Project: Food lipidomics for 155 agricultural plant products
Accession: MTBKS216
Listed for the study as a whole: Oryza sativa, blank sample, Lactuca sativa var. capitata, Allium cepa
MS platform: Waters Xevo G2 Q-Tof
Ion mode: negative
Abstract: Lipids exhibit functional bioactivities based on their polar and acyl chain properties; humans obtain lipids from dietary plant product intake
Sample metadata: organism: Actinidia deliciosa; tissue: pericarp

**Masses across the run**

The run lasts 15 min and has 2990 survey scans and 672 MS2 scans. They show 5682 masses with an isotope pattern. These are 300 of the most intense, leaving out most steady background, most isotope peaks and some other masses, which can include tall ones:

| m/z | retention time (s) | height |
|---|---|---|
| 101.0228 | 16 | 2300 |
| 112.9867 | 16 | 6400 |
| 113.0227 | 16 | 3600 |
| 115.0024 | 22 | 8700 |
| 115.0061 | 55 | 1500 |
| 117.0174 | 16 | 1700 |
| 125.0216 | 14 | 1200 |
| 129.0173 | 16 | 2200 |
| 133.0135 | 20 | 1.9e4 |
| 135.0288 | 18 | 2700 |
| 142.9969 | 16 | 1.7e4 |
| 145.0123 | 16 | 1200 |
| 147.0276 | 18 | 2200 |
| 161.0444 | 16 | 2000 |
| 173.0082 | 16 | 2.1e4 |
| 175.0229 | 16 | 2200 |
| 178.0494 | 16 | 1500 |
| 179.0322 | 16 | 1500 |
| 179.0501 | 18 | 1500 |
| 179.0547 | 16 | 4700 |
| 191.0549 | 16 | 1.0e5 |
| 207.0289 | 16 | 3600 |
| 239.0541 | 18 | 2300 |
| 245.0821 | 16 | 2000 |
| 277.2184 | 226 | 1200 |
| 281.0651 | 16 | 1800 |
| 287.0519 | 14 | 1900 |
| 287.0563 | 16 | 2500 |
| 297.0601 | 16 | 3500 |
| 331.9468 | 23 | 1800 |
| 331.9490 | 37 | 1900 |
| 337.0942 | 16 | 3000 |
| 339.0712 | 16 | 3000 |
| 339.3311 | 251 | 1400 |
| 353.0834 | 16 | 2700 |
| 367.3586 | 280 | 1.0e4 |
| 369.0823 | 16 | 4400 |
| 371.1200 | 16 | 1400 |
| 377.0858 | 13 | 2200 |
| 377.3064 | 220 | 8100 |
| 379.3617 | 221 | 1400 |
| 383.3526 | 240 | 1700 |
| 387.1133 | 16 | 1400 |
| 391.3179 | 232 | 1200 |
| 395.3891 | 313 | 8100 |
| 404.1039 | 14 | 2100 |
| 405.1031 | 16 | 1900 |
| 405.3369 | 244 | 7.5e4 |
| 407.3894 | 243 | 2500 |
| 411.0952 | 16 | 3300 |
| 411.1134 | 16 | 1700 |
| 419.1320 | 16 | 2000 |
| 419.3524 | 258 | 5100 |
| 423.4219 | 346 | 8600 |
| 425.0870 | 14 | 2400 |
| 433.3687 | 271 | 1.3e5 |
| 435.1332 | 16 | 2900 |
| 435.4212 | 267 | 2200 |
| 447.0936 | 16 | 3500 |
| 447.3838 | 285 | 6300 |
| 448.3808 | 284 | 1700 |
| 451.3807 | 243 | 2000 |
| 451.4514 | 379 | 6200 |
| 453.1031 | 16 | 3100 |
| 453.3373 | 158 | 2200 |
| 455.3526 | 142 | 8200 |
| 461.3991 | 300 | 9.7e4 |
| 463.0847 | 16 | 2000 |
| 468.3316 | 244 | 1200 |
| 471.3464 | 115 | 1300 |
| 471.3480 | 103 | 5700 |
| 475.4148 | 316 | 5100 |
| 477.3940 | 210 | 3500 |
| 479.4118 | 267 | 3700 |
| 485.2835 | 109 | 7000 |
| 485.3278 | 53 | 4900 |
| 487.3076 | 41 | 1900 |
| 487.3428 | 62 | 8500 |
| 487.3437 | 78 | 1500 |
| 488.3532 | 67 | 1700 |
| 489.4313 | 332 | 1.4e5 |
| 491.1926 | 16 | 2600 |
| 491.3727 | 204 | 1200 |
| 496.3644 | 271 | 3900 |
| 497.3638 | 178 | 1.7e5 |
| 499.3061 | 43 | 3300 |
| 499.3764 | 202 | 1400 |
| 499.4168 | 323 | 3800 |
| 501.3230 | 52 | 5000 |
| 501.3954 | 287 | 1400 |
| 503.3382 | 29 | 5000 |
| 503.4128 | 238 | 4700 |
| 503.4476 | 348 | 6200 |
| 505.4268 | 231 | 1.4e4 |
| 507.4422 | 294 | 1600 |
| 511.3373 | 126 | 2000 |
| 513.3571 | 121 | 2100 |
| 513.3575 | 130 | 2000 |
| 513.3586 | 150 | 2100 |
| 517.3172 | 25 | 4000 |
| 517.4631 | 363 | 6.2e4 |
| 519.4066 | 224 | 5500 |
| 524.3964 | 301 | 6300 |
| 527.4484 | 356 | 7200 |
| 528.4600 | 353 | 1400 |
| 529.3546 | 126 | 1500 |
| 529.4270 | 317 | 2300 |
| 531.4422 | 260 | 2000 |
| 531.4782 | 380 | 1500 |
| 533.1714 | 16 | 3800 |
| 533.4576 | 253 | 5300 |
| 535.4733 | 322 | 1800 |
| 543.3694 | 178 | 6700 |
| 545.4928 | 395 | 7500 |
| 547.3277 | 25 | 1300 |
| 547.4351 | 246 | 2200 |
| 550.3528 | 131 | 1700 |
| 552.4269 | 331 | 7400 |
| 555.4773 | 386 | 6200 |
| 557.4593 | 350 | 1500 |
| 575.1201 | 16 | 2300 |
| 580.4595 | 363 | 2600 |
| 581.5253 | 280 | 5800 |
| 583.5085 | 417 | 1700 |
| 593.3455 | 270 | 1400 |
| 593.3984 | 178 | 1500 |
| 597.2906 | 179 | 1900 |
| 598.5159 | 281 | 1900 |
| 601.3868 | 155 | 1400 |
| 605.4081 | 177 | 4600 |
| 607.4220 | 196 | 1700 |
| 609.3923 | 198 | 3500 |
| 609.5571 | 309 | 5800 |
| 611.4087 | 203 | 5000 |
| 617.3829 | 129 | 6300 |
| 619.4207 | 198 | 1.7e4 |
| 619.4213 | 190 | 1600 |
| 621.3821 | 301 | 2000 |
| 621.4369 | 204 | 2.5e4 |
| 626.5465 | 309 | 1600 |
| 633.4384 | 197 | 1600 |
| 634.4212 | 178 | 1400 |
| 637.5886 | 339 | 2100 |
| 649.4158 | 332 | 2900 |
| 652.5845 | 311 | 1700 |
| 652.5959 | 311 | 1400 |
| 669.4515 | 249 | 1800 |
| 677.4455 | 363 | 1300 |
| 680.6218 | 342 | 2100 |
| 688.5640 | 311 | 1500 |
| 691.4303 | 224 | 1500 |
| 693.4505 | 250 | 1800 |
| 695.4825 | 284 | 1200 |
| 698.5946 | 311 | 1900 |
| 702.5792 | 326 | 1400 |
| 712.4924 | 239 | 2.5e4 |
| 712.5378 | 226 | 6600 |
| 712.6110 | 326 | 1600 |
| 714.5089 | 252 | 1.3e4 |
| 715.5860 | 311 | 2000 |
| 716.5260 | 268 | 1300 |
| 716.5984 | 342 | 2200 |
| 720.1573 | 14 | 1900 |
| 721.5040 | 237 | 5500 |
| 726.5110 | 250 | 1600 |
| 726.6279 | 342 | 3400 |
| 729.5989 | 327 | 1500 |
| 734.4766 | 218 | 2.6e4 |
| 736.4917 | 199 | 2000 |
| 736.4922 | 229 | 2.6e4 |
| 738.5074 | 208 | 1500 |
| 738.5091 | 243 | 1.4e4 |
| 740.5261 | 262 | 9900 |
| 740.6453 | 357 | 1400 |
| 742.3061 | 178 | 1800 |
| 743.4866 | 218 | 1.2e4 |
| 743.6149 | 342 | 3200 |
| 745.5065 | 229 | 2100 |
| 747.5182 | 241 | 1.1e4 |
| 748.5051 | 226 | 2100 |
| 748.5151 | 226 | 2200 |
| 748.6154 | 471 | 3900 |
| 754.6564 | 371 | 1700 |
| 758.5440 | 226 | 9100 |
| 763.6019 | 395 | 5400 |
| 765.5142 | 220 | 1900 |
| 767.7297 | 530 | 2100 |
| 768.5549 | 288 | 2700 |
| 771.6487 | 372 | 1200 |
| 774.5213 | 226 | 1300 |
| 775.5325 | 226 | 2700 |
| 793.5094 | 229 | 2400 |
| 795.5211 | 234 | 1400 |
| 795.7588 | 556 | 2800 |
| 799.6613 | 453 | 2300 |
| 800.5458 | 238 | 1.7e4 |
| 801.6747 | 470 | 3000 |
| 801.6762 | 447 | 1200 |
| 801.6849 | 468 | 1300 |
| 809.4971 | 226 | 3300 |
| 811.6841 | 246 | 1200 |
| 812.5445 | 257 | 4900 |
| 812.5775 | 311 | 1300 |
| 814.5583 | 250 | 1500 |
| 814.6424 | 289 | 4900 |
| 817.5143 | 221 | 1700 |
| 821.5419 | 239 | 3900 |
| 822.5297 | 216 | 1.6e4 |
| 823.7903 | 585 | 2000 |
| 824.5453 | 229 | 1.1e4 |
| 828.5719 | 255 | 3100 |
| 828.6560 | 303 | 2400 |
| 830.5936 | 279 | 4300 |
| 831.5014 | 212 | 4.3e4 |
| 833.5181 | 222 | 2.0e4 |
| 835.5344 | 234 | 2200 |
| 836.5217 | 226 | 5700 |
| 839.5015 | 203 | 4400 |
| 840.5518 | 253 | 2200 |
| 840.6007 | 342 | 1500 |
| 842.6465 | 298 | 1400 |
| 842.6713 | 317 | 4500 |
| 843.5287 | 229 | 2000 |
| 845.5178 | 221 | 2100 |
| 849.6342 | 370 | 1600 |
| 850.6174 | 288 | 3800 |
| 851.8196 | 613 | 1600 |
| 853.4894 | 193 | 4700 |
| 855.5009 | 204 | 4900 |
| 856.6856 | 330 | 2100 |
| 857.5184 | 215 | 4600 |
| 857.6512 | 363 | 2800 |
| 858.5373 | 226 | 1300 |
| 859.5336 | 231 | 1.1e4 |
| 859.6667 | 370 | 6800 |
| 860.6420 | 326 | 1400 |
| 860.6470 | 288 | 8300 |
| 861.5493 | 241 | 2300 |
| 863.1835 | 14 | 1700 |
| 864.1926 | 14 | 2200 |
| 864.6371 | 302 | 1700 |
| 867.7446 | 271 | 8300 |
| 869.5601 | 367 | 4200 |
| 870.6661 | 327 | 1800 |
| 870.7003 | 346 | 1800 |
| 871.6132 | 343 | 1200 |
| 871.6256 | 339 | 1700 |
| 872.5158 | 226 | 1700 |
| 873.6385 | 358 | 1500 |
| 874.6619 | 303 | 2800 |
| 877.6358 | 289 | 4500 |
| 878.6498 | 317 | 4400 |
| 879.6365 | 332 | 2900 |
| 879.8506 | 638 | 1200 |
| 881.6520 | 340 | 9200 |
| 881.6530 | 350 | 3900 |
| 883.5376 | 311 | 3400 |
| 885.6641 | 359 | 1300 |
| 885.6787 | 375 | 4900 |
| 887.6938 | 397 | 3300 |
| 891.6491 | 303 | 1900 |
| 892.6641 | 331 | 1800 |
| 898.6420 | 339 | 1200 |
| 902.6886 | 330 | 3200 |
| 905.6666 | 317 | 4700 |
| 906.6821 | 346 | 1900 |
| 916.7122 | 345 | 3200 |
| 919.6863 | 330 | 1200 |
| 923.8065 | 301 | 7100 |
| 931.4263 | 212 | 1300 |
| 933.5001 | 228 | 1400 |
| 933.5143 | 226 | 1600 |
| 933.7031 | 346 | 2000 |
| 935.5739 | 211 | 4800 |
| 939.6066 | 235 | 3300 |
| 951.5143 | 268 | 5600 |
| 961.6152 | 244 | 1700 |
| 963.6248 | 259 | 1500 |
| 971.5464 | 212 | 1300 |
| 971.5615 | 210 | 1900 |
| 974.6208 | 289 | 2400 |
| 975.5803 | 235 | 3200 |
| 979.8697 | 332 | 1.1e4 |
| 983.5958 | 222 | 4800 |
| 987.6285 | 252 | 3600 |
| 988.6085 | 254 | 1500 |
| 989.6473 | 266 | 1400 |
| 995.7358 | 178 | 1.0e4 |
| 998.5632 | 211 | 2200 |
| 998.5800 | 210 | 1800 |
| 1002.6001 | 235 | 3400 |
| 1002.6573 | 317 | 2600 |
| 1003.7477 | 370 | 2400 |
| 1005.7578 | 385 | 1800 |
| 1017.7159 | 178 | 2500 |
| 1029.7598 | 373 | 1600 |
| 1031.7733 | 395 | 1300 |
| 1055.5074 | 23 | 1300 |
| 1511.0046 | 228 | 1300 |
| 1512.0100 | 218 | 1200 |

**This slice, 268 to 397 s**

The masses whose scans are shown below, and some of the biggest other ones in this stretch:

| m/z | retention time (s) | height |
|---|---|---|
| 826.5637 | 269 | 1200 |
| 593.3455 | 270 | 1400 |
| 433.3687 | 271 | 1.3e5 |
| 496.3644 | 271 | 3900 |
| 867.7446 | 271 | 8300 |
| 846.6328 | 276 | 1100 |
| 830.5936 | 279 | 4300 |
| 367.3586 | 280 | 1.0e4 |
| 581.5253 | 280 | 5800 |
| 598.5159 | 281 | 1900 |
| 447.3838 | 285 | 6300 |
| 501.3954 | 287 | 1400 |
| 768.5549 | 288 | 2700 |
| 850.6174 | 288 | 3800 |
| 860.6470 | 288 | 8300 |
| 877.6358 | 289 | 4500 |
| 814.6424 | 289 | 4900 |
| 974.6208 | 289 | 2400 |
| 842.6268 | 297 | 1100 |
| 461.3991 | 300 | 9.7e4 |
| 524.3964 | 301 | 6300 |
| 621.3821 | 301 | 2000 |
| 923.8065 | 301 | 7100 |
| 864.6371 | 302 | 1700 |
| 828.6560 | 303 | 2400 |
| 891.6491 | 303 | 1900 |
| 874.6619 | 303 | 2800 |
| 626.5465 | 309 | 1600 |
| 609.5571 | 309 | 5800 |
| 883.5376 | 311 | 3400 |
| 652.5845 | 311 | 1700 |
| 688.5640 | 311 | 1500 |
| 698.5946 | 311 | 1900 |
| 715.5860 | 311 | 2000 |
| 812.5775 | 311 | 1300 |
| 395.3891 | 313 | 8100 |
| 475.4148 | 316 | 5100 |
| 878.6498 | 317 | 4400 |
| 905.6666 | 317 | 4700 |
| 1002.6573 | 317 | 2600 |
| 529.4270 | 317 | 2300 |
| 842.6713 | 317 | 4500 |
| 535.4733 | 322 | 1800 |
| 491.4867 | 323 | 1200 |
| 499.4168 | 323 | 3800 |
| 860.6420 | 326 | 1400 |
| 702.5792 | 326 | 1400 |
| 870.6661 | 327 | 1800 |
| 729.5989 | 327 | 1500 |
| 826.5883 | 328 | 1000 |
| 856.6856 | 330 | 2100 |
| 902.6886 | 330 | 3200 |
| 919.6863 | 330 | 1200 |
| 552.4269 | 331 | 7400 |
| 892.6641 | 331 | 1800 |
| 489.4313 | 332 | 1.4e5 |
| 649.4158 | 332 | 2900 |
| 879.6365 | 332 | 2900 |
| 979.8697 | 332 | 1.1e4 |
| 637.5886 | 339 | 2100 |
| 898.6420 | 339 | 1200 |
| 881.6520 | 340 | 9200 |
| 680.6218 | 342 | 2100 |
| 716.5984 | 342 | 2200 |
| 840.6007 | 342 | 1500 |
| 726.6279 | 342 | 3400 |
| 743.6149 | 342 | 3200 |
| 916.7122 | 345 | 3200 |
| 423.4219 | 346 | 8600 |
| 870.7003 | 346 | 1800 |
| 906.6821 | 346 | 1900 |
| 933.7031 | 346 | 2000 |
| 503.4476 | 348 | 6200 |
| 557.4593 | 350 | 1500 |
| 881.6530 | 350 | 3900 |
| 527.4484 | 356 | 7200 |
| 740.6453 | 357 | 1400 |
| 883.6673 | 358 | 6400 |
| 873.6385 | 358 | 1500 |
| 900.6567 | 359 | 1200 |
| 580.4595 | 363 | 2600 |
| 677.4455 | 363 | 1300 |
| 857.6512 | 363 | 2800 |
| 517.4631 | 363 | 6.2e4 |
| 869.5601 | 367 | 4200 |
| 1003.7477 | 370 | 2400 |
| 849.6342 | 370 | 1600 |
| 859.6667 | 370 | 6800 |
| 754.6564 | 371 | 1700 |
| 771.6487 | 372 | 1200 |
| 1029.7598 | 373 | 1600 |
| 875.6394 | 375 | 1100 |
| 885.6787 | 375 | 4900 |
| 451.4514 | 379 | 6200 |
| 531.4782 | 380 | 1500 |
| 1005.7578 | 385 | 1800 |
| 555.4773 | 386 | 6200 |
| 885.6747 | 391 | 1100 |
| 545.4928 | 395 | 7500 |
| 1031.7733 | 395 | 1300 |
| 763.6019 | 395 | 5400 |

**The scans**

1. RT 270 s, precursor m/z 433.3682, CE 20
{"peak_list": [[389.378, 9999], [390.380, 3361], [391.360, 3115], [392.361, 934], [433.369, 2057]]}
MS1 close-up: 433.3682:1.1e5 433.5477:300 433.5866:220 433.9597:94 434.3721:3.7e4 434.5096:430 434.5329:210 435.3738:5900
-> Likely formula C28H50O3 ([M-H]-, ion C28H49O3-).
Chance of each structure for C28H50O3 [M-H]-:
4-hydroxy-6-tricosylpyran-2-one, CCCCCCCCCCCCCCCCCCCCCCCc1cc(O)cc(=O)o1 (0.46)
other (0.54)
Fragment ions:
389.378: C27H49O-
391.360: C26H47O2-
433.369: precursor

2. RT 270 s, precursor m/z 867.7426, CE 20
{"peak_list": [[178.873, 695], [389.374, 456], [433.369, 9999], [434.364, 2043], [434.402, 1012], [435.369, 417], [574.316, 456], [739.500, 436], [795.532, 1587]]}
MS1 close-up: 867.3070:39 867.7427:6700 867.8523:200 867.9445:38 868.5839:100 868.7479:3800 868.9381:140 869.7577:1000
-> Appears at about the same time as scan 1, and together they fit one molecule, C28H50O3, as [M-H]- there and [2M-H]- here. So this ion is probably C56H99O6-.
Fragment ions:
389.374: C27H49O-
433.369: C28H49O3-

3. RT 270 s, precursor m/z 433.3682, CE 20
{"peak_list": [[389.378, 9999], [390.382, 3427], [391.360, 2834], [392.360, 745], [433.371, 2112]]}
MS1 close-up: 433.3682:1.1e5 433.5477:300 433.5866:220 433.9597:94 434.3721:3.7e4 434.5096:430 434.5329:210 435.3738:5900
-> Likely formula C28H50O3 ([M-H]-, ion C28H49O3-).
Chance of each structure for C28H50O3 [M-H]-:
4-hydroxy-6-tricosylpyran-2-one, CCCCCCCCCCCCCCCCCCCCCCCc1cc(O)cc(=O)o1 (0.46)
other (0.54)
Fragment ions:
389.378: C27H49O-
391.360: C26H47O2-
433.371: precursor

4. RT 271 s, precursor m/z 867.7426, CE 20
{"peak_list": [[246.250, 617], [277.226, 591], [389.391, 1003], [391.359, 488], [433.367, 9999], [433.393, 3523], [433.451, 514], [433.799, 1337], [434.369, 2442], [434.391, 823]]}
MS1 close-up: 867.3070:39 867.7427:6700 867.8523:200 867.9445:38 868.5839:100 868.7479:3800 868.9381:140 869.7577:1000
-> Appears at about the same time as scan 1, and together they fit one molecule, C28H50O3, as [M-H]- there and [2M-H]- here. The ion is then C56H99O6-.
Fragment ions:
391.359: C26H47O2-
433.367: C28H49O3-
433.393: C25H53O5-

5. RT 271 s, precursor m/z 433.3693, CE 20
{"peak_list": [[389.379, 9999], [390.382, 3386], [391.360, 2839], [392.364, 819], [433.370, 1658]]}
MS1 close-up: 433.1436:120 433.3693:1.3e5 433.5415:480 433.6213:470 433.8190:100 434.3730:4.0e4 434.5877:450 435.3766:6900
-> Likely formula C28H50O3 ([M-H]-, ion C28H49O3-).
Chance of each structure for C28H50O3 [M-H]-:
4-hydroxy-6-tricosylpyran-2-one, CCCCCCCCCCCCCCCCCCCCCCCc1cc(O)cc(=O)o1 (0.46)
other (0.54)
Fragment ions:
389.379: C27H49O-
391.360: C26H47O2-
433.370: precursor

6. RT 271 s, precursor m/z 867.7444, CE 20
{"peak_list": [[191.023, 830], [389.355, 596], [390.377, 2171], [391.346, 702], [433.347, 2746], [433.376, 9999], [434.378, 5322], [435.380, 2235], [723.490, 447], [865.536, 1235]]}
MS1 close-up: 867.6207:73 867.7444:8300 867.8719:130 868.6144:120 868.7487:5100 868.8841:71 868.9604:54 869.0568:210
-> Comes out with scan 1, and the two masses fit one molecule, C28H50O3, as [M-H]- there and [2M-H]- here. That would make the ion C56H99O6-.

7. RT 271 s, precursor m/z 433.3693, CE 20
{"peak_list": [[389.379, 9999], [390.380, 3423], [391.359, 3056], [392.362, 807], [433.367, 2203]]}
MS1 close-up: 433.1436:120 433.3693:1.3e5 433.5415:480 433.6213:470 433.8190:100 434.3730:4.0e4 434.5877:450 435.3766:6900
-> Likely formula C28H50O3 ([M-H]-, ion C28H49O3-).
Chance of each structure for C28H50O3 [M-H]-:
4-hydroxy-6-tricosylpyran-2-one, CCCCCCCCCCCCCCCCCCCCCCCc1cc(O)cc(=O)o1 (0.46)
other (0.54)
Fragment ions:
389.379: C27H49O-
391.359: C26H47O2-
433.367: precursor

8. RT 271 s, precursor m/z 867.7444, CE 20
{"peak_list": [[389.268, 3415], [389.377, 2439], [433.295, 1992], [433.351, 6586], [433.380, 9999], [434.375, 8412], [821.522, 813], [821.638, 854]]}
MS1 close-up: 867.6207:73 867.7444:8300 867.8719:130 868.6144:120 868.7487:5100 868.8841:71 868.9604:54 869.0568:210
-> Appears at about the same time as scan 1, and the two masses fit one molecule, C28H50O3, as [M-H]- there and [2M-H]- here. That would make the ion C56H99O6-.
Fragment ions:
389.268: C24H37O4-
389.377: C27H49O-
433.295: C26H41O5-
433.380: C32H49-

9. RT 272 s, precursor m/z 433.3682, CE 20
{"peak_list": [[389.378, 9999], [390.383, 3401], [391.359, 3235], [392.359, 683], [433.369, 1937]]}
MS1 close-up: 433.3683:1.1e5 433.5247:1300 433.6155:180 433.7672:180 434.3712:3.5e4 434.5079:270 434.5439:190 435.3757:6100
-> Likely formula C28H50O3 ([M-H]-, ion C28H49O3-). Class: Pyrans.
Chance of each structure for C28H50O3 [M-H]-:
4-hydroxy-6-tricosylpyran-2-one, CCCCCCCCCCCCCCCCCCCCCCCc1cc(O)cc(=O)o1 (0.46)
other (0.54)
Fragment ions:
389.378: C27H49O-
391.359: C26H47O2-
433.369: precursor

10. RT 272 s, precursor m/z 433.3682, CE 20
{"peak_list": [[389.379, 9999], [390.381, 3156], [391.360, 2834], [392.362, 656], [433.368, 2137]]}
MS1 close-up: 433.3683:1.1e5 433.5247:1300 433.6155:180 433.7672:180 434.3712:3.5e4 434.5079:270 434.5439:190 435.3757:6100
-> Likely formula C28H50O3 ([M-H]-, ion C28H49O3-).
Chance of each structure for C28H50O3 [M-H]-:
4-hydroxy-6-tricosylpyran-2-one, CCCCCCCCCCCCCCCCCCCCCCCc1cc(O)cc(=O)o1 (0.46)
other (0.54)
Fragment ions:
389.379: C27H49O-
391.360: C26H47O2-
433.368: precursor

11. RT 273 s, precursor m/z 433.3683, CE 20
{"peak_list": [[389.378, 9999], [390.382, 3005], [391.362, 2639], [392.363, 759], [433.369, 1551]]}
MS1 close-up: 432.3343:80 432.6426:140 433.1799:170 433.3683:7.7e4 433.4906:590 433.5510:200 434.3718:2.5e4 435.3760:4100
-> Likely formula C28H50O3 ([M-H]-, ion C28H49O3-).
Chance of each structure for C28H50O3 [M-H]-:
4-hydroxy-6-tricosylpyran-2-one, CCCCCCCCCCCCCCCCCCCCCCCc1cc(O)cc(=O)o1 (0.46)
other (0.54)
Fragment ions:
389.378: C27H49O-
433.369: precursor

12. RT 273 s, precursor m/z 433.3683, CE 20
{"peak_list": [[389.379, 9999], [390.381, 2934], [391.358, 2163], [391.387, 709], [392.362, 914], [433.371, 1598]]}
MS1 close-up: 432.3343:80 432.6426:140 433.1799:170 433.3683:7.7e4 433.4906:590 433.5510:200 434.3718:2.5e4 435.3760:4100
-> Likely formula C28H50O3 ([M-H]-, ion C28H49O3-). Class: Pyrans.
Chance of each structure for C28H50O3 [M-H]-:
4-hydroxy-6-tricosylpyran-2-one, CCCCCCCCCCCCCCCCCCCCCCCc1cc(O)cc(=O)o1 (0.46)
other (0.54)
Fragment ions:
389.379: C27H49O-
391.358: C26H47O2-
433.371: precursor

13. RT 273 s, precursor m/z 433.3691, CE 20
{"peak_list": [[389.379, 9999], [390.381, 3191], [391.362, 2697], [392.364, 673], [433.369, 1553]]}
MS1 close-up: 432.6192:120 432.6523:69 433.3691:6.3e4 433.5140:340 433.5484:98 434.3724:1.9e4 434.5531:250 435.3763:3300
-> Likely formula C28H50O3 ([M-H]-, ion C28H49O3-).
Chance of each structure for C28H50O3 [M-H]-:
4-hydroxy-6-tricosylpyran-2-one, CCCCCCCCCCCCCCCCCCCCCCCc1cc(O)cc(=O)o1 (0.46)
other (0.54)
Fragment ions:
389.379: C27H49O-
391.362: C26H47O2-
433.369: precursor

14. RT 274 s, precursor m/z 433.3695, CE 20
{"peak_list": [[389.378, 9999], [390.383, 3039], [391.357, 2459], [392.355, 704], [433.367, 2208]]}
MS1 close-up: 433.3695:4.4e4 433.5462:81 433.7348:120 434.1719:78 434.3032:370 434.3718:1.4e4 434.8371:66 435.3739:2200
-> Likely formula C28H50O3 ([M-H]-, ion C28H49O3-).
Chance of each structure for C28H50O3 [M-H]-:
4-hydroxy-6-tricosylpyran-2-one, CCCCCCCCCCCCCCCCCCCCCCCc1cc(O)cc(=O)o1 (0.46)
other (0.54)
Fragment ions:
389.378: C27H49O-
391.357: C26H47O2-
433.367: precursor

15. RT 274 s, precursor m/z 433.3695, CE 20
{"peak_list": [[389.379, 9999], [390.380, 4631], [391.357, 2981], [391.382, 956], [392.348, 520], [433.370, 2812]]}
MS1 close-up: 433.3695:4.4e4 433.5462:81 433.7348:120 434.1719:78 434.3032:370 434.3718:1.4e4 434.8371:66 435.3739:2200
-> Likely formula C28H50O3 ([M-H]-, ion C28H49O3-).
Chance of each structure for C28H50O3 [M-H]-:
4-hydroxy-6-tricosylpyran-2-one, CCCCCCCCCCCCCCCCCCCCCCCc1cc(O)cc(=O)o1 (0.46)
other (0.54)
Fragment ions:
389.379: C27H49O-
391.357: C26H47O2-
433.370: precursor

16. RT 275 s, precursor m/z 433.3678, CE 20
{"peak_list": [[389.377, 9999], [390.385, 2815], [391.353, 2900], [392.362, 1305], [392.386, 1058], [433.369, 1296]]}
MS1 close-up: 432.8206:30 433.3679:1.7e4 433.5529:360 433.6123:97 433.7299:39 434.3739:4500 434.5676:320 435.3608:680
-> Likely formula C28H50O3 ([M-H]-, ion C28H49O3-). Class: Pyrans.
Chance of each structure for C28H50O3 [M-H]-:
4-hydroxy-6-tricosylpyran-2-one, CCCCCCCCCCCCCCCCCCCCCCCc1cc(O)cc(=O)o1 (0.46)
other (0.54)
Fragment ions:
389.377: C27H49O-
433.369: precursor

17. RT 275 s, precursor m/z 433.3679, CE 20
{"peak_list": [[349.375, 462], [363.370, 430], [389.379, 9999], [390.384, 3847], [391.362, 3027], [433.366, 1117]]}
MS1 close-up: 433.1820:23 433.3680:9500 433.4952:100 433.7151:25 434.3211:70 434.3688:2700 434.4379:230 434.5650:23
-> Likely formula C28H50O3 ([M-H]-, ion C28H49O3-).
Chance of each structure for C28H50O3 [M-H]-:
4-hydroxy-6-tricosylpyran-2-one, CCCCCCCCCCCCCCCCCCCCCCCc1cc(O)cc(=O)o1 (0.46)
other (0.54)
Fragment ions:
389.379: C27H49O-
391.362: C26H47O2-
433.366: precursor

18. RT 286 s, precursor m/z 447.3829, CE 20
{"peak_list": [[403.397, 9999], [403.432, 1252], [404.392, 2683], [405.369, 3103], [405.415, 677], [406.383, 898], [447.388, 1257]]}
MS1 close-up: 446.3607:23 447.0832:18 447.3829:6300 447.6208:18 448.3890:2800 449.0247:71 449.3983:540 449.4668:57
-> Best ion formula, uncertain: C29H51O3-.
Chance of each structure for C29H52O3 [M-H]-:
CCCCCCCCCCCCCCCCCCCCCCCCc1cc(O)cc(=O)o1 (in silico) (0.13)
other (0.87)
Fragment ions:
403.397: C28H51O-
405.369: C27H49O2-
447.388: precursor

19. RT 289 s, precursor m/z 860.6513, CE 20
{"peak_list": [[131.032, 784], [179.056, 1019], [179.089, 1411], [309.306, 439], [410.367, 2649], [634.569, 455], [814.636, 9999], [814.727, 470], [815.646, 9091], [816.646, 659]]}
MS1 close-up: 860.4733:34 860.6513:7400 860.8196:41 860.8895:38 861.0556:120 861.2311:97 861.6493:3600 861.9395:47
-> Tentative: HexCer 40:1;O4 (C46H89NO10, [M+HCOO]-).
Fragment ions:
179.056: C6H11O6-
814.636: C46H88NO10-

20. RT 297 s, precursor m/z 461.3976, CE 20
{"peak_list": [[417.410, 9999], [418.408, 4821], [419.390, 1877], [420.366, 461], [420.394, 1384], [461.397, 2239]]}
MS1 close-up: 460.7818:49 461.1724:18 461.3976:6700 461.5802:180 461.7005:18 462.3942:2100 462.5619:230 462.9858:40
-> Likely formula C30H54O3 ([M-H]-, ion C30H53O3-).
Chance of each structure for C30H54O3 [M-H]-:
CCCCCCCCCCCCCCCCCCCCCCCCCc1cc(O)cc(=O)o1 (in silico) (0.14)
other (0.86)
Fragment ions:
417.410: C29H53O-
419.390: C28H51O2-
461.397: precursor

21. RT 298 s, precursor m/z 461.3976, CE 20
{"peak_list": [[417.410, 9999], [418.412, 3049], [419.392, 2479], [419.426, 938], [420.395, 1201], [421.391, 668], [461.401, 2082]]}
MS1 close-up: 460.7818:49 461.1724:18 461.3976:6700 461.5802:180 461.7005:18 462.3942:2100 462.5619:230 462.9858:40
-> Likely formula C30H54O3 ([M-H]-, ion C30H53O3-).
Chance of each structure for C30H54O3 [M-H]-:
CCCCCCCCCCCCCCCCCCCCCCCCCc1cc(O)cc(=O)o1 (in silico) (0.14)
other (0.86)
Fragment ions:
417.410: C29H53O-
419.392: C28H51O2-
461.401: precursor

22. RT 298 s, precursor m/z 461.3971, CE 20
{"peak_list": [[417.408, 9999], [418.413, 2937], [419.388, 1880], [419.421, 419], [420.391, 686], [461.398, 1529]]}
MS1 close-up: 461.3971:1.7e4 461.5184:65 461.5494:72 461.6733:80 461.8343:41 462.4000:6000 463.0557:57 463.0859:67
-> Likely formula C30H54O3 ([M-H]-, ion C30H53O3-).
Chance of each structure for C30H54O3 [M-H]-:
CCCCCCCCCCCCCCCCCCCCCCCCCc1cc(O)cc(=O)o1 (in silico) (0.14)
other (0.86)
Fragment ions:
417.408: C29H53O-
419.388: C28H51O2-
461.398: precursor

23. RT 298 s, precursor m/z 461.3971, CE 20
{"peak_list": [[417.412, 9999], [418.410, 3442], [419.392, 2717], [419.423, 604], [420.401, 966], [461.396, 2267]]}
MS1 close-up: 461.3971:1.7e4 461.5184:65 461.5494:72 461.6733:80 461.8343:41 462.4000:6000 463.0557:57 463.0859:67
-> Likely formula C30H54O3 ([M-H]-, ion C30H53O3-).
Chance of each structure for C30H54O3 [M-H]-:
CCCCCCCCCCCCCCCCCCCCCCCCCc1cc(O)cc(=O)o1 (in silico) (0.14)
other (0.86)
Fragment ions:
417.412: C29H53O-
419.392: C28H51O2-
461.396: precursor

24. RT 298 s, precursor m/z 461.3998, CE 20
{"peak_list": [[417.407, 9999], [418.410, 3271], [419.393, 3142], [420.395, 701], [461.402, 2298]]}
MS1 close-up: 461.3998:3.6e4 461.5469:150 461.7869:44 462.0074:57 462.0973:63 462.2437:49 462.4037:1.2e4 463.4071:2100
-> Likely formula C30H54O3 ([M-H]-, ion C30H53O3-).
Chance of each structure for C30H54O3 [M-H]-:
CCCCCCCCCCCCCCCCCCCCCCCCCc1cc(O)cc(=O)o1 (in silico) (0.14)
other (0.86)
Fragment ions:
417.407: C29H53O-
419.393: C28H51O2-
461.402: precursor

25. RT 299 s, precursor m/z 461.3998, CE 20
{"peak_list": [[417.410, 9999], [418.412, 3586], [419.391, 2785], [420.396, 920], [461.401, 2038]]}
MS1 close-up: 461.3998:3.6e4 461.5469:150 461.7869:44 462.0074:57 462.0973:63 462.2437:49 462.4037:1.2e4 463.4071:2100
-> Likely formula C30H54O3 ([M-H]-, ion C30H53O3-).
Chance of each structure for C30H54O3 [M-H]-:
CCCCCCCCCCCCCCCCCCCCCCCCCc1cc(O)cc(=O)o1 (in silico) (0.14)
other (0.86)
Fragment ions:
417.410: C29H53O-
419.391: C28H51O2-
461.401: precursor

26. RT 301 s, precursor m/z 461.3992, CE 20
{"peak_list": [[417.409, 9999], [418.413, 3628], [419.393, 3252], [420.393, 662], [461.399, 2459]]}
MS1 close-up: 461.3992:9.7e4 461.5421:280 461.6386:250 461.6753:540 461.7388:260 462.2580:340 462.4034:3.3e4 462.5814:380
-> Likely formula C30H54O3 ([M-H]-, ion C30H53O3-).
Chance of each structure for C30H54O3 [M-H]-:
CCCCCCCCCCCCCCCCCCCCCCCCCc1cc(O)cc(=O)o1 (in silico) (0.14)
other (0.86)
Fragment ions:
417.409: C29H53O-
419.393: C28H51O2-
461.399: precursor

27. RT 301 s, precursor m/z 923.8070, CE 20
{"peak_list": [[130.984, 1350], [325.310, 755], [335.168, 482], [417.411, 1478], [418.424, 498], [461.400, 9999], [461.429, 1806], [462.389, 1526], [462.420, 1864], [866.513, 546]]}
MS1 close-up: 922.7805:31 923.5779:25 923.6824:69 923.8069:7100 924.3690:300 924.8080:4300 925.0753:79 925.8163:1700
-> Appears at about the same time as scan 20, and the two masses fit one molecule, C30H54O3, as [M-H]- there and [2M-H]- here. The ion is then C60H107O6-.
Fragment ions:
325.310: C21H41O2-
335.168: C22H23O3-
417.411: C29H53O-
461.400: C30H53O3-

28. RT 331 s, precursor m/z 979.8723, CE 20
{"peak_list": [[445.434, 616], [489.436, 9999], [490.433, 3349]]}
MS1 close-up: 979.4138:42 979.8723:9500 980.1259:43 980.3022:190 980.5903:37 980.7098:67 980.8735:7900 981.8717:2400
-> Likely formula C32H58O3 ([2M-H]-, ion C64H115O6-). Another ion of the same compound would help confirm this.
Fragment ions:
489.436: C32H57O3-

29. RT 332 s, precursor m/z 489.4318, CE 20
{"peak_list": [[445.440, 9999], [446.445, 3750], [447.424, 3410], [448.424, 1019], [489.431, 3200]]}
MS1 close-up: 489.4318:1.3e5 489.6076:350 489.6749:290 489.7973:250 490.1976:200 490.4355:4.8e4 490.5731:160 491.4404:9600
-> Comes out with scan 28, and together they fit one molecule, C32H58O3, as [2M-H]- there and [M-H]- here. The ion is then C32H57O3-.
Chance of each structure for C32H58O3 [M-H]-:
CCCCCCCCCCCCCCCCCCCCCCCCCCCc1cc(O)cc(=O)o1 (in silico) (0.15)
isotenuifolide, C=C1OC(=O)C(=CCCCCCCCCCCCCCCCCCCCCCCCCCC)C1O (0.03)
other (0.82)
Fragment ions:
445.440: C31H57O-
447.424: C30H55O2-
489.431: precursor

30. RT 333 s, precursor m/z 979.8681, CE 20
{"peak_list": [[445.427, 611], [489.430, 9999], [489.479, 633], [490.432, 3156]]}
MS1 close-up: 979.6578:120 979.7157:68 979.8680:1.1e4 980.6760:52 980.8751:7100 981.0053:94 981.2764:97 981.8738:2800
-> Composition C64H115O6-; not identified further. Another ion of the same compound would help confirm this.
Fragment ions:
445.427: C27H57O4-
489.430: C32H57O3-

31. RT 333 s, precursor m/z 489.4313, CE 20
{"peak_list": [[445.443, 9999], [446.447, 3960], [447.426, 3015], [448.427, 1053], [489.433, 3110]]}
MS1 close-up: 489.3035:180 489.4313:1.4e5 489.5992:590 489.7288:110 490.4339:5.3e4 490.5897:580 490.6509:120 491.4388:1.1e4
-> Comes out with scan 28, and together they fit one molecule, C32H58O3, as [2M-H]- there and [M-H]- here. So this ion is probably C32H57O3-.
Chance of each structure for C32H58O3 [M-H]-:
CCCCCCCCCCCCCCCCCCCCCCCCCCCc1cc(O)cc(=O)o1 (in silico) (0.15)
isotenuifolide, C=C1OC(=O)C(=CCCCCCCCCCCCCCCCCCCCCCCCCCC)C1O (0.03)
other (0.82)
Fragment ions:
445.443: C31H57O-
489.433: precursor

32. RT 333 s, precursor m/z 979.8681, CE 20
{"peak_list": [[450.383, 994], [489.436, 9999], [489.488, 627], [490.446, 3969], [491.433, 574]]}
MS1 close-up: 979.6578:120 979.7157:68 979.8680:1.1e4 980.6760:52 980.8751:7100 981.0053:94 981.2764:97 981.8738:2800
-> Likely formula C32H58O3 ([2M-H]-, ion C64H115O6-). Class: Pyrans. Another ion of the same compound would help confirm this.
Fragment ions:
489.436: C32H57O3-
491.433: C28H59O6-

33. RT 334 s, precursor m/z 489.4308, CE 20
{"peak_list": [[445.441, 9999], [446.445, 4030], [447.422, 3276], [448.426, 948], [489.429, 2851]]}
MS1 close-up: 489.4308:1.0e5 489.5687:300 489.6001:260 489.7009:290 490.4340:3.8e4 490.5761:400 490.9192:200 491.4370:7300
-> Elutes with scan 28, and together they fit one molecule, C32H58O3, as [2M-H]- there and [M-H]- here. The ion is then C32H57O3-.
Chance of each structure for C32H58O3 [M-H]-:
CCCCCCCCCCCCCCCCCCCCCCCCCCCc1cc(O)cc(=O)o1 (in silico) (0.15)
isotenuifolide, C=C1OC(=O)C(=CCCCCCCCCCCCCCCCCCCCCCCCCCC)C1O (0.03)
other (0.82)
Fragment ions:
445.441: C31H57O-
447.422: C30H55O2-
489.429: precursor

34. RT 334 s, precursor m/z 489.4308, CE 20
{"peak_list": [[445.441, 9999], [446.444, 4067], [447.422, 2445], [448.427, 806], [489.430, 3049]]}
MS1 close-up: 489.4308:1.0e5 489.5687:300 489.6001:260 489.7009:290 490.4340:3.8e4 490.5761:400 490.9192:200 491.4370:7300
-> Elutes with scan 28, and the two masses fit one molecule, C32H58O3, as [2M-H]- there and [M-H]- here. So this ion is probably C32H57O3-.
Chance of each structure for C32H58O3 [M-H]-:
CCCCCCCCCCCCCCCCCCCCCCCCCCCc1cc(O)cc(=O)o1 (in silico) (0.15)
isotenuifolide, C=C1OC(=O)C(=CCCCCCCCCCCCCCCCCCCCCCCCCCC)C1O (0.03)
other (0.82)
Fragment ions:
445.441: C31H57O-
447.422: C30H55O2-
489.430: precursor

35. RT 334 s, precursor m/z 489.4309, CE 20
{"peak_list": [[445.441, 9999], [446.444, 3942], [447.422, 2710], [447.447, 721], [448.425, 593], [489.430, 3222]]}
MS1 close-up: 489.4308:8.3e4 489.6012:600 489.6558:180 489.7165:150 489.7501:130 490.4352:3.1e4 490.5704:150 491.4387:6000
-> Elutes with scan 28, and together they fit one molecule, C32H58O3, as [2M-H]- there and [M-H]- here. That would make the ion C32H57O3-.
Chance of each structure for C32H58O3 [M-H]-:
CCCCCCCCCCCCCCCCCCCCCCCCCCCc1cc(O)cc(=O)o1 (in silico) (0.15)
isotenuifolide, C=C1OC(=O)C(=CCCCCCCCCCCCCCCCCCCCCCCCCCC)C1O (0.03)
other (0.82)
Fragment ions:
445.441: C31H57O-
447.422: C30H55O2-
489.430: precursor

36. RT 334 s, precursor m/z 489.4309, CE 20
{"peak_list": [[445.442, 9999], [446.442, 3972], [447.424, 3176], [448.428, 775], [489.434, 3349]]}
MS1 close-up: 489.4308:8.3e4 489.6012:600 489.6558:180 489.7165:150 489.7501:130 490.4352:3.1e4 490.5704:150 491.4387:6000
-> Comes out with scan 28, and the two masses fit one molecule, C32H58O3, as [2M-H]- there and [M-H]- here. That would make the ion C32H57O3-.
Chance of each structure for C32H58O3 [M-H]-:
CCCCCCCCCCCCCCCCCCCCCCCCCCCc1cc(O)cc(=O)o1 (in silico) (0.15)
isotenuifolide, C=C1OC(=O)C(=CCCCCCCCCCCCCCCCCCCCCCCCCCC)C1O (0.03)
other (0.82)
Fragment ions:
445.442: C31H57O-
447.424: C30H55O2-
489.434: precursor

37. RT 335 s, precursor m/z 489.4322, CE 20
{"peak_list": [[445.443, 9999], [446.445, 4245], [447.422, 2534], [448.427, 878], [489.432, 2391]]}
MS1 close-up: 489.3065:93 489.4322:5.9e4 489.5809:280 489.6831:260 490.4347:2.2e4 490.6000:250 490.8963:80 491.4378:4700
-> Elutes with scan 28, and together they fit one molecule, C32H58O3, as [2M-H]- there and [M-H]- here. That would make the ion C32H57O3-.
Chance of each structure for C32H58O3 [M-H]-:
CCCCCCCCCCCCCCCCCCCCCCCCCCCc1cc(O)cc(=O)o1 (in silico) (0.15)
isotenuifolide, C=C1OC(=O)C(=CCCCCCCCCCCCCCCCCCCCCCCCCCC)C1O (0.03)
other (0.82)
Fragment ions:
445.443: C31H57O-
447.422: C30H55O2-
489.432: precursor

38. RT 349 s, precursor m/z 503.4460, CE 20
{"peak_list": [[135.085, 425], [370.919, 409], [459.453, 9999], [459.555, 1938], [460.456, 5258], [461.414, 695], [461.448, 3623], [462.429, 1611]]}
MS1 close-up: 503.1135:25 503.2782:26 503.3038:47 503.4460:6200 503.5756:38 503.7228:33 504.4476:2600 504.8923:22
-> Best ion formula, uncertain: C33H59O3-. This scan alone may not settle the call.

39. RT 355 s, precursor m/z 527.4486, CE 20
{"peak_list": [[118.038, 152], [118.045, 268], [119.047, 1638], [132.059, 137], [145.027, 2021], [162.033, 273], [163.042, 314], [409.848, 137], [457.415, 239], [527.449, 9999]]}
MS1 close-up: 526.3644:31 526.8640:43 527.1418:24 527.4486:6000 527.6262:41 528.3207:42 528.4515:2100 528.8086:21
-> Composition C35H59O3-; not identified further. This scan alone may not settle the call.

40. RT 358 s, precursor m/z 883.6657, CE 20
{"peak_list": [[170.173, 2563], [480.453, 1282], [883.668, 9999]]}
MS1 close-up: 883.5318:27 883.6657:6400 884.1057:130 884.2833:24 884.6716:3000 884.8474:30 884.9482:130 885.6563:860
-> Best ion formula, uncertain: C54H91O9-. This scan alone may not settle the call.

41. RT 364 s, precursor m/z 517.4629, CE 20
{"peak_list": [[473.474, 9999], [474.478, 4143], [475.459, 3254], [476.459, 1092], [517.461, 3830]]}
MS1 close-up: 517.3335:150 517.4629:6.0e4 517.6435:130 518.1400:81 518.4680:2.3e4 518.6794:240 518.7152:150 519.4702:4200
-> Likely formula C34H62O3 ([M-H]-, ion C34H61O3-).
Chance of each structure for C34H62O3 [M-H]-:
CCCCCCCCCCCCCCCCCCCCCCCCCCCCCc1cc(O)cc(=O)o1 (in silico) (0.13)
CCCCCCCCCCCCCCCCCCCCCCCCCCC(C)Cc1cc(O)cc(=O)o1 (in silico) (0.03)
other (0.84)
Fragment ions:
473.474: C33H61O-
517.461: precursor

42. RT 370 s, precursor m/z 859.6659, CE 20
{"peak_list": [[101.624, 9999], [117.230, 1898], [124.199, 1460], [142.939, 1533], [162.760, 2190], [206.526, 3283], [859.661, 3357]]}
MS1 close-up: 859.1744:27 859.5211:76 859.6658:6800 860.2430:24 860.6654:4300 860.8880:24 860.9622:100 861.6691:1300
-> Best ion formula, uncertain: C52H91O9-. This scan alone may not settle the call. Some main peaks are unassigned, so the spectrum may be mixed.

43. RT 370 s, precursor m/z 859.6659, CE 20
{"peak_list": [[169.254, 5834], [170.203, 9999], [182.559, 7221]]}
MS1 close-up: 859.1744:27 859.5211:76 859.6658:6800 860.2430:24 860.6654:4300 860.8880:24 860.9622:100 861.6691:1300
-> Best ion formula, uncertain: C52H91O9-. This scan alone may not settle the call. Some main peaks are unassigned, so the spectrum may be mixed.

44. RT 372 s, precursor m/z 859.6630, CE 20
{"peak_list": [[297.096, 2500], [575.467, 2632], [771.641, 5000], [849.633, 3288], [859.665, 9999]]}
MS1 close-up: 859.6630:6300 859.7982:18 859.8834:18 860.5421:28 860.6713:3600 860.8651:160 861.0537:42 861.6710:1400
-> Likely Sitoindoside I, CCCCCCCCCCCCCCCC(=O)OCC1OC(OC2CCC3(C)C(=CCC4C3CCC3(C)C(C(C)CCC(CC)C(C)C)CCC43)C2)C(O)C(O)C1O or a close isomer (C51H90O7, [M+HCOO]-). This scan alone may not settle the call.
Chance of each structure for C51H90O7 [M+HCOO]-:
Sitoindoside I, CCCCCCCCCCCCCCCC(=O)OCC1OC(OC2CCC3(C)C(=CCC4C3CCC3(C)C(C(C)CCC(CC)C(C)C)CCC43)C2)C(O)C(O)C1O (0.37)
CCCCCCCCCCCCCCCC(=O)OCC1OC(OC2CCC3(C)C(CC=C4C3CCC3(C)C4CCC3C(C)CCC(CC)C(C)C)C2)C(O)C(O)C1O (0.03)
other (0.60)
Fragment ions:
297.096: C14H17O7-
575.467: C36H63O5-
771.641: C45H87O9-
859.665: precursor

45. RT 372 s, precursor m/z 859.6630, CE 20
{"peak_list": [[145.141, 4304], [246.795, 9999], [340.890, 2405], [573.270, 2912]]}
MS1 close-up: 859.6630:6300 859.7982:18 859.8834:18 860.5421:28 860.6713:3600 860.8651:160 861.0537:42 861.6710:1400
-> Best ion formula, uncertain: C52H91O9-. This scan alone may not settle the call. Some main peaks are unassigned, so the spectrum may be mixed.

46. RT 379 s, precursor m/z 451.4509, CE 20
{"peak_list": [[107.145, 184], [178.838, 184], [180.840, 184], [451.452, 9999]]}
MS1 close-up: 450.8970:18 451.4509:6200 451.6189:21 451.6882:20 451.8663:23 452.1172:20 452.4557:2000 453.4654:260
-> Composition C30H59O2-; not identified further. This scan alone may not settle the call.

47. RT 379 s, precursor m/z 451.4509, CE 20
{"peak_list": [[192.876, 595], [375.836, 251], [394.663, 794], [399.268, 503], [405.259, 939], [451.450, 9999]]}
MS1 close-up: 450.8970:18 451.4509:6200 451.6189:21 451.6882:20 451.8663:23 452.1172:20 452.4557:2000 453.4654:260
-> Composition C30H59O2-; not identified further. This scan alone may not settle the call.

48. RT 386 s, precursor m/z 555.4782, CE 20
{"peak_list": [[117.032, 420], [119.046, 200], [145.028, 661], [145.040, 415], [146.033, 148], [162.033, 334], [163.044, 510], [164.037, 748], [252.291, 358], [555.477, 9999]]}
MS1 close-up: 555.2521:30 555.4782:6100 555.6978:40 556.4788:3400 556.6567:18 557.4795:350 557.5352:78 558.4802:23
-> Best ion formula, uncertain: C37H63O3-. Another ion of the same compound would help confirm this.

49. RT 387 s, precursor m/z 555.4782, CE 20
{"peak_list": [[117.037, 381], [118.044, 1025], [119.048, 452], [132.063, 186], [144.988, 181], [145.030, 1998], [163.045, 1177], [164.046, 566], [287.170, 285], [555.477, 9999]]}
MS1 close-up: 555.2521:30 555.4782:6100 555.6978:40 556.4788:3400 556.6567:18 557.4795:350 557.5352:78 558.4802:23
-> Best ion formula, uncertain: C37H63O3-. Another ion of the same compound would help confirm this.
Fragment ions:
145.030: C9H5O2-
555.477: precursor

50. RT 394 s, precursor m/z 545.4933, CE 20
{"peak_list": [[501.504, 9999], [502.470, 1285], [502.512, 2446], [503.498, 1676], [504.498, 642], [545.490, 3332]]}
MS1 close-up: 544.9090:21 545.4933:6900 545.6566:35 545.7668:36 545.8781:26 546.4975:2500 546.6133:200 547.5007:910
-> Likely formula C36H66O3 ([M-H]-, ion C36H65O3-). Class: Pyrans.
Chance of each structure for C36H66O3 [M-H]-:
CCCCCCCCCCCCCCCCCCCCCCCCCCCCCCCc1cc(O)cc(=O)o1 (in silico) (0.12)
other (0.88)
Fragment ions:
501.504: C35H65O-
545.490: precursor

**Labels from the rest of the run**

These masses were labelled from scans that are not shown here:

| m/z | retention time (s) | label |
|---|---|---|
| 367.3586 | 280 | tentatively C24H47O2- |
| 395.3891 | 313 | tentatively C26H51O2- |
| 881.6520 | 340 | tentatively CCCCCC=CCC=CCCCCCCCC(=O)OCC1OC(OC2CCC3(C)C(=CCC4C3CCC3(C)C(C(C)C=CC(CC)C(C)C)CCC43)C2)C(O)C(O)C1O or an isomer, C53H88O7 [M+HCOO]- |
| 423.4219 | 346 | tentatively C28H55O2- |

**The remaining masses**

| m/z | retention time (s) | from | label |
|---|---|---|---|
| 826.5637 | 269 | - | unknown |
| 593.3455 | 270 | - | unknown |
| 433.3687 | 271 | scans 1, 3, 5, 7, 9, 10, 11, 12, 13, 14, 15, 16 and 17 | probably C28H50O3 [M-H]- |
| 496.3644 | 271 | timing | probably [M+NO3]- of the molecule that gives 433.3687 (C28H50O3) |
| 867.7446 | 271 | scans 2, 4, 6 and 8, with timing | probably [2M-H]- of the molecule that gives 433.3687 (C28H50O3) |
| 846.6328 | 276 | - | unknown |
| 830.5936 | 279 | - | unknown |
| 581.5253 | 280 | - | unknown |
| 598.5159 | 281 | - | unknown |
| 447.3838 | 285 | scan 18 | tentatively C29H51O3- |
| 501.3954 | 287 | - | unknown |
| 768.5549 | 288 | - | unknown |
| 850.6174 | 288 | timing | probably [M+Cl]- of the molecule that gives 860.6470 (tentatively HexCer 40:1;O4 or an isomer) |
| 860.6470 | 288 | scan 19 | tentatively HexCer 40:1;O4 or an isomer, C46H89NO10 [M+HCOO]- |
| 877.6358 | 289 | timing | probably [M+NO3]- of the molecule that gives 860.6470 (tentatively HexCer 40:1;O4 or an isomer) |
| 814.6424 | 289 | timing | probably [M-H]- of the molecule that gives 860.6470 (tentatively HexCer 40:1;O4 or an isomer) |
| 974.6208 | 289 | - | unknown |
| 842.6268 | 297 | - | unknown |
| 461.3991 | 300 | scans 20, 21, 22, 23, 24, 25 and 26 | probably C30H54O3 [M-H]- |
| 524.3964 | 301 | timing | probably [M+NO3]- of the molecule that gives 461.3991 (C30H54O3) |
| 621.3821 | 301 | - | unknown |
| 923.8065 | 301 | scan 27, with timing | probably [2M-H]- of the molecule that gives 461.3991 (C30H54O3) |
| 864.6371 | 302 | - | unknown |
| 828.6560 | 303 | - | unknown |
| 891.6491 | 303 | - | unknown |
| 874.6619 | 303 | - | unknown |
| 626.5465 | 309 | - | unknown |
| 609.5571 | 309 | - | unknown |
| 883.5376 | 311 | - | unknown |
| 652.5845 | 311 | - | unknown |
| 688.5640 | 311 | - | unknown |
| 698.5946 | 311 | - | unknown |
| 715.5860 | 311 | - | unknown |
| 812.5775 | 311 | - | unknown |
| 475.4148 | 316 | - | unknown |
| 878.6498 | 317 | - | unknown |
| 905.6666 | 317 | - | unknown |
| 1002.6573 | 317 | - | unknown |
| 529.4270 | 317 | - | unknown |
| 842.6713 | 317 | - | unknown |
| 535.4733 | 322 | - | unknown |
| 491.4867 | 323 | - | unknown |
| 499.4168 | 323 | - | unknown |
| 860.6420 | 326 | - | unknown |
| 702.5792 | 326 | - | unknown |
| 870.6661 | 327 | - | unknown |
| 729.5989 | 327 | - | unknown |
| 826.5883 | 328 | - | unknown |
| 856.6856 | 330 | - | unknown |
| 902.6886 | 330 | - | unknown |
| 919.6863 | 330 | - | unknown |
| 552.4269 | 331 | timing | probably [M+NO3]- of the molecule that gives 489.4313 (C32H58O3) |
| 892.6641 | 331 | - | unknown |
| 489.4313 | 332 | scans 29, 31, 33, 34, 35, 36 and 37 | probably C32H58O3 [M-H]- |
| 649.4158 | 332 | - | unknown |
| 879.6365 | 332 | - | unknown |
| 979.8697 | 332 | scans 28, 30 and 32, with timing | probably [2M-H]- of the molecule that gives 489.4313 (C32H58O3) |
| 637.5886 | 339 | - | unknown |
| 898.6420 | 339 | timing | probably [M+NO3]- of the molecule that gives 881.6520 (C53H88O7) |
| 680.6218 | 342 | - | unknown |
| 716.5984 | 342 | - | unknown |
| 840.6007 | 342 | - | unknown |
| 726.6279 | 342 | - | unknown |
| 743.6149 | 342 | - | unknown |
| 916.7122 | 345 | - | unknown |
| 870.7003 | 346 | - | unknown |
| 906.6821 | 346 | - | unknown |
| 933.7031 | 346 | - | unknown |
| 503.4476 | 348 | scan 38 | tentatively C33H59O3- |
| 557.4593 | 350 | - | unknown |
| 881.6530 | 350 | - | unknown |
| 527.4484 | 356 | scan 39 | probably C35H59O3- |
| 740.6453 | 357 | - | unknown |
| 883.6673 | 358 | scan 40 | tentatively C54H91O9- |
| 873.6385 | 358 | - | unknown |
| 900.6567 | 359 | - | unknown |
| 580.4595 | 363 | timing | probably [M+NO3]- of the molecule that gives 517.4631 (C34H62O3) |
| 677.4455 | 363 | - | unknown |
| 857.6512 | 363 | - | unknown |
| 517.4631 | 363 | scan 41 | probably C34H62O3 [M-H]- |
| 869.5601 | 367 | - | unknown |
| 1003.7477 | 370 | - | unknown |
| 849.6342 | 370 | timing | probably [M+Cl]- of the molecule that gives 859.6667 (likely Sitoindoside I or an isomer) |
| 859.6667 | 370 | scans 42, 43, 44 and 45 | likely Sitoindoside I or an isomer, C51H90O7 [M+HCOO]- |
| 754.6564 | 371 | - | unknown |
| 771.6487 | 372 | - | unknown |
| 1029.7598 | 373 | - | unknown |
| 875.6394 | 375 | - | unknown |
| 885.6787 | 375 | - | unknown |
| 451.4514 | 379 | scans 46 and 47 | probably C30H59O2- |
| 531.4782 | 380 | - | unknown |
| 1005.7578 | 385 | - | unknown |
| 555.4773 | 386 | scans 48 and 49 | tentatively C37H63O3- |
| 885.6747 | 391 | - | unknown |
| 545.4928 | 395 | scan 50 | probably C36H66O3 [M-H]- |
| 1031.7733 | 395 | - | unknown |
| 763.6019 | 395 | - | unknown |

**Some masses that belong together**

- At 271 s, 3 masses probably come from one molecule, C28H50O3: 433.3687 [M-H]-, 496.3644 [M+NO3]- and 867.7446 [2M-H]-.
- At 288 s, 4 masses probably come from one molecule, tentatively HexCer 40:1;O4 or an isomer (C46H89NO10): 860.6470 [M+HCOO]-, 814.6424 [M-H]-, 850.6174 [M+Cl]- and 877.6358 [M+NO3]-.
- At 300 s, 3 masses probably come from one molecule, C30H54O3: 461.3991 [M-H]-, 524.3964 [M+NO3]- and 923.8065 [2M-H]-.
- At 332 s, 3 masses probably come from one molecule, C32H58O3: 489.4313 [M-H]-, 552.4269 [M+NO3]- and 979.8697 [2M-H]-.
- At 340 s, 2 masses probably come from one molecule, tentatively CCCCCC=CCC=CCCCCCCCC(=O)OCC1OC(OC2CCC3(C)C(=CCC4C3CCC3(C)C(C(C)C=CC(CC)C(C)C)CCC43)C2)C(O)C(O)C1O or an isomer (C53H88O7): 881.6520 [M+HCOO]- and 898.6420 [M+NO3]-.
- At 363 s, 2 masses probably come from one molecule, C34H62O3: 517.4631 [M-H]- and 580.4595 [M+NO3]-.
- At 370 s, 2 masses probably come from one molecule, likely Sitoindoside I or an isomer (C51H90O7): 859.6667 [M+HCOO]- and 849.6342 [M+Cl]-.